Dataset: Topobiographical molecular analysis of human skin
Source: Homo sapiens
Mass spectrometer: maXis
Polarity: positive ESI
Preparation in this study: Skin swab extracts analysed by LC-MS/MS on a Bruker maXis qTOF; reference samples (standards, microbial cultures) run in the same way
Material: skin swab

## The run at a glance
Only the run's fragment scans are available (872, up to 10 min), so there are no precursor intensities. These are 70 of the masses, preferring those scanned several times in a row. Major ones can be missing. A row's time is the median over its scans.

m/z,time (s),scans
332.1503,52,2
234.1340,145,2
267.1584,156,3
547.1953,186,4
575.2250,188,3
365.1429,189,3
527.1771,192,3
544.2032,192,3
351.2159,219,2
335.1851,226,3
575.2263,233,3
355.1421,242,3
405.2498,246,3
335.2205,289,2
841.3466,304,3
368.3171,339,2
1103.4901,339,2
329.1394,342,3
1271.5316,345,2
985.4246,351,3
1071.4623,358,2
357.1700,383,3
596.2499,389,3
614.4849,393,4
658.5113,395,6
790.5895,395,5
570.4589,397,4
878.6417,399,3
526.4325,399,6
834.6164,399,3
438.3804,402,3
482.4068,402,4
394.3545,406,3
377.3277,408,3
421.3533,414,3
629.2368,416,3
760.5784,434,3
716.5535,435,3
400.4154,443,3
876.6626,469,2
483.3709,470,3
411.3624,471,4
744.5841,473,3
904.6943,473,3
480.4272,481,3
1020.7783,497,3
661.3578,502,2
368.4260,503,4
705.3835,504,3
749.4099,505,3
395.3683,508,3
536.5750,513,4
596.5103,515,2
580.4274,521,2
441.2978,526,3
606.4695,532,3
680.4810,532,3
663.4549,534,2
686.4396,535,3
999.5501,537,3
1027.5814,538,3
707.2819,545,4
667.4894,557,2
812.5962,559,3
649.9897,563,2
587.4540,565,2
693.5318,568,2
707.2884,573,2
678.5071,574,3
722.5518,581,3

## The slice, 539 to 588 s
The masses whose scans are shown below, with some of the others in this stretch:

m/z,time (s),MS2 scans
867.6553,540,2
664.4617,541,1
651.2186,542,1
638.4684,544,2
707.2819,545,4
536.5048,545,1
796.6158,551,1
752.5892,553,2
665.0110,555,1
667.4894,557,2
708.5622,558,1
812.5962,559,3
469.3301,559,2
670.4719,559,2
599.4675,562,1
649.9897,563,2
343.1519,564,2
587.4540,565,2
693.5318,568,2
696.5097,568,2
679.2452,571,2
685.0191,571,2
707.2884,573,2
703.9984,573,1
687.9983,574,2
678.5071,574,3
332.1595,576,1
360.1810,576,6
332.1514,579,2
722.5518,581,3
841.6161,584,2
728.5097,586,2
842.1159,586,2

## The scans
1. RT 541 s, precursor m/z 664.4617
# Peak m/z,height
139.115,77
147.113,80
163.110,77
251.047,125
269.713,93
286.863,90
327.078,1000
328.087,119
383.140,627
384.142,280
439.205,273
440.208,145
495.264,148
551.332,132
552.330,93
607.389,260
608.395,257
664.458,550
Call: Ion formula probably C42H64O4P+. The selected precursor is its M+1 isotope peak.

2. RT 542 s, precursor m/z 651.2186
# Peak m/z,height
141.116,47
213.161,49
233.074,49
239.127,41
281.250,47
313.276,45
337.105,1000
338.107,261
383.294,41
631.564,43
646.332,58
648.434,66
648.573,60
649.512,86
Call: Ion formula probably C36H36NaO10+. A better scan would help confirm this.

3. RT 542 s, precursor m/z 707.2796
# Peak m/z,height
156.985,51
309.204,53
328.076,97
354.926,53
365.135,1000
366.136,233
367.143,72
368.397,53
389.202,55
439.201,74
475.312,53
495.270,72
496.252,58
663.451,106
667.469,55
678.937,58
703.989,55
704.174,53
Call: [2M+Na]+ of C20H22O5; best candidate, uncertain: Di(propylene glycol) dibenzoate, CC(COCC(C)OC(=O)c1ccccc1)OC(=O)c1ccccc1. Another ion of the same compound would help confirm this.
Peak assignments: m/z 389.202 C24H30NaO3+

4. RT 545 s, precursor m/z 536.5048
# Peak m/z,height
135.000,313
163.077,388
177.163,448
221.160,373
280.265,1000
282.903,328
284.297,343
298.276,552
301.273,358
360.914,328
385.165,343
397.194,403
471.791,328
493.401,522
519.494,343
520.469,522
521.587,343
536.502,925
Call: Ion formula probably C34H66NO3+.

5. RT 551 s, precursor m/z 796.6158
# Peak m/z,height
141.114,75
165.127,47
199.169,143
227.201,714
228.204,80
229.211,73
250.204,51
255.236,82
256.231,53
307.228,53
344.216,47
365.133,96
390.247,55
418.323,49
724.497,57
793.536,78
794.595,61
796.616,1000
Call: [M+NH4]+ of C42H82O12; a weak lead is CCCCCCCCCCCC(=O)OCCOCCOCCOCCOCCOCCOCCOCCOCCOC(=O)CCCCCCCCCCC or something close to it. A better scan would help confirm this.
Peak assignments: m/z 165.127 C11H17O+; m/z 199.169 C12H23O2+; m/z 227.201 C14H27O2+; m/z 390.247 C19H36NO7+; m/z 796.616 C42H86NO12+ (precursor)

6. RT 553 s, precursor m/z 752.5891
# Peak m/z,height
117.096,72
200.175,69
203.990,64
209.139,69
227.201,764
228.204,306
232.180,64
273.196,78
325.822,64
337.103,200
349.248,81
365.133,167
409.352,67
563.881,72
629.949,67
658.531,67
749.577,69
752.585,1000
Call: [M+NH4]+ of C40H78O11; probably CCCCCCCCCCCC(=O)OCCOCCOCCOCCOCCOCCOCCOCCOC(=O)CCCCCCCCCCC or a near isomer. A better scan would help confirm this.
Peak assignments: m/z 227.201 C14H27O2+; m/z 349.248 C25H33O+; m/z 752.585 C40H82NO11+ (precursor)

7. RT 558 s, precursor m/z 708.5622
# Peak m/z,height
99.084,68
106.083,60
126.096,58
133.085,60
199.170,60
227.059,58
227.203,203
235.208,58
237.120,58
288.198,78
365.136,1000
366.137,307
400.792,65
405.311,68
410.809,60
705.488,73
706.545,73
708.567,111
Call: Ion formula probably C38H78NO10+. A better scan would help confirm this.

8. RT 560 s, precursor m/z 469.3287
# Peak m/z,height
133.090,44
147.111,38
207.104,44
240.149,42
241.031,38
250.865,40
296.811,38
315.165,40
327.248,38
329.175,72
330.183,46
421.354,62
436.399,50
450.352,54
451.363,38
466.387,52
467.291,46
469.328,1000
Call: Ion formula probably C28H46NaO4+. Another ion of the same compound would help confirm this.

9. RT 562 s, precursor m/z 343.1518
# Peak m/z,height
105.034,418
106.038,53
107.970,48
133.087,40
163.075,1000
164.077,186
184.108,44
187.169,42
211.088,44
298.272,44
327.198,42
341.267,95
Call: [M+H]+ of C20H22O5; best candidate, uncertain: Di(propylene glycol) dibenzoate, CC(COCC(C)OC(=O)c1ccccc1)OC(=O)c1ccccc1. A better scan would help confirm this.
Peak assignments: m/z 105.034 C7H5O+; m/z 163.075 C10H11O2+
Structure candidates for C20H22O5 [M+H]+, most likely first: Di(propylene glycol) dibenzoate, CC(COCC(C)OC(=O)c1ccccc1)OC(=O)c1ccccc1: 50%; 3-(3-benzoyloxypropoxy)propyl benzoate, O=C(OCCCOCCCOC(=O)c1ccccc1)c1ccccc1: 10%; 2-(2-benzoyloxypropoxy)propyl benzoate, CC(COC(=O)c1ccccc1)OCC(C)OC(=O)c1ccccc1: 8%; something else: 32%

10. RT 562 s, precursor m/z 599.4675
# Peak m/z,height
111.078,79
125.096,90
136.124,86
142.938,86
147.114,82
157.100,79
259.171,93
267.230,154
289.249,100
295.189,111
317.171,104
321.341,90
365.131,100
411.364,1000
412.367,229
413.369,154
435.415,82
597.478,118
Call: Ion formula probably C38H63O5+. A better scan would help confirm this.
Peak assignments: m/z 125.096 C8H13O+; m/z 157.100 C12H13+; m/z 259.171 C17H23O2+; m/z 267.230 C17H31O2+; m/z 289.249 C20H33O+; m/z 295.189 C17H27O4+; m/z 317.171 C19H25O4+; m/z 411.364 C29H47O+; m/z 435.415 C29H55O2+
Structure candidates for C38H62O5 [M+H]+, most likely first: CCC(CCC(C)C1CCC2C3C(=O)C=C4CC(OC(=O)CCCCCCCC(=O)O)CCC4(C)C3CCC12C)C(C)C (in silico): 10%; something else: 90%

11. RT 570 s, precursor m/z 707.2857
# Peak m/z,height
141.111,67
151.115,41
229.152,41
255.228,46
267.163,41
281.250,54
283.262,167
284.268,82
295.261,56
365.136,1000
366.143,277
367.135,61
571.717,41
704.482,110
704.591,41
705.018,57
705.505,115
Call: [2M+Na]+ of C20H22O5; best candidate, uncertain: Di(propylene glycol) dibenzoate, CC(COCC(C)OC(=O)c1ccccc1)OC(=O)c1ccccc1. Class: Benzene and substituted derivatives. Another ion of the same compound would help confirm this.
Peak assignments: m/z 255.228 C16H31O2+

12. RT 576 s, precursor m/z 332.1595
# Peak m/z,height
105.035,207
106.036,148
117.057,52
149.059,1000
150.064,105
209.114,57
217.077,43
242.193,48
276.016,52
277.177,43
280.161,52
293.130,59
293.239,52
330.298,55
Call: C16H27ClNO4+; most likely C16H23ClO4 as [M+NH4]+. No structure assigned. A better scan would help confirm this.
Peak assignments: m/z 105.035 C7H5O+; m/z 149.059 C9H9O2+; m/z 209.114 C12H17O3+; m/z 217.077 C14H14Cl+
Structure candidates for C16H23ClO4 [M+NH4]+, most likely first: O=C(OCCOCCOCCCCCCl)c1ccccc1 (in silico): 17%; something else: 83%

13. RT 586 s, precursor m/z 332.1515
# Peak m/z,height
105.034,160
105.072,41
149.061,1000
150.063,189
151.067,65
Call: [M+NH4]+ of C18H18O5; probably Diethylene glycol dibenzoate, O=C(OCCOCCOC(=O)c1ccccc1)c1ccccc1 or a near isomer. Class: Benzene and substituted derivatives.
Peak assignments: m/z 105.034 C7H5O+; m/z 149.061 C9H9O2+
Structure candidates for C18H18O5 [M+NH4]+, most likely first: Diethylene glycol dibenzoate, O=C(OCCOCCOC(=O)c1ccccc1)c1ccccc1: 47%; something else: 53%

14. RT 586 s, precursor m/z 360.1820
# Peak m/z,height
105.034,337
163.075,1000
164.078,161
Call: [M+NH4]+ of C20H22O5; probably Di(propylene glycol) dibenzoate, CC(COCC(C)OC(=O)c1ccccc1)OC(=O)c1ccccc1 or a near isomer. Class: Benzene and substituted derivatives.
Peak assignments: m/z 105.034 C7H5O+; m/z 163.075 C10H11O2+
Structure candidates for C20H22O5 [M+NH4]+, most likely first: Di(propylene glycol) dibenzoate, CC(COCC(C)OC(=O)c1ccccc1)OC(=O)c1ccccc1: 34%; 2-(2-benzoyloxypropoxy)propyl benzoate, CC(COC(=O)c1ccccc1)OCC(C)OC(=O)c1ccccc1: 14%; 2-(1-benzoyloxypropan-2-yloxy)propyl benzoate, CC(COC(=O)c1ccccc1)OC(C)COC(=O)c1ccccc1: 6%; 3-(3-benzoyloxypropoxy)propyl benzoate, O=C(OCCCOCCCOC(=O)c1ccccc1)c1ccccc1: 4%; something else: 42%

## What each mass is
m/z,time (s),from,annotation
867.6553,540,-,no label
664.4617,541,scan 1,perhaps an isotope peak of C42H64O4P+
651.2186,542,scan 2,tentatively C36H36NaO10+
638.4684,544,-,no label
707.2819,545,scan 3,"tentatively Di(propylene glycol) dibenzoate, C20H22O5 [2M+Na]+, usually a lab contaminant"
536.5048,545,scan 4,tentatively C34H66NO3+
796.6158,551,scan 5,"tentatively CCCCCCCCCCCC(=O)OCCOCCOCCOCCOCCOCCOCCOCCOCCOC(=O)CCCCCCCCCCC or an isomer, C42H82O12 [M+NH4]+, usually a lab contaminant"
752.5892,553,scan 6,"likely CCCCCCCCCCCC(=O)OCCOCCOCCOCCOCCOCCOCCOCCOC(=O)CCCCCCCCCCC or an isomer, C40H78O11 [M+NH4]+, usually a lab contaminant"
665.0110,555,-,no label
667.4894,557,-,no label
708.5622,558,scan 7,tentatively C38H78NO10+
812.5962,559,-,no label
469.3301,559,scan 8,tentatively C28H46NaO4+
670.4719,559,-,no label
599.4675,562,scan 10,tentatively C38H63O5+
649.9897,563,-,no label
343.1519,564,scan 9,"tentatively Di(propylene glycol) dibenzoate, C20H22O5 [M+H]+, usually a lab contaminant"
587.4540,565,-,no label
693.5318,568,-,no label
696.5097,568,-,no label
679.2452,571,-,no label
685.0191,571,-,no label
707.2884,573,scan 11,"tentatively Di(propylene glycol) dibenzoate, C20H22O5 [2M+Na]+, usually a lab contaminant"
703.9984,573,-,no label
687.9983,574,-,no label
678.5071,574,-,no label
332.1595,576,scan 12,probably C16H23ClO4 [M+NH4]+
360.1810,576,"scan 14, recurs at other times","likely Di(propylene glycol) dibenzoate or an isomer, C20H22O5 [M+NH4]+, usually a lab contaminant (perhaps background, or a peak's tail)"
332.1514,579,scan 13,"likely Diethylene glycol dibenzoate or an isomer, C18H18O5 [M+NH4]+, usually a lab contaminant"
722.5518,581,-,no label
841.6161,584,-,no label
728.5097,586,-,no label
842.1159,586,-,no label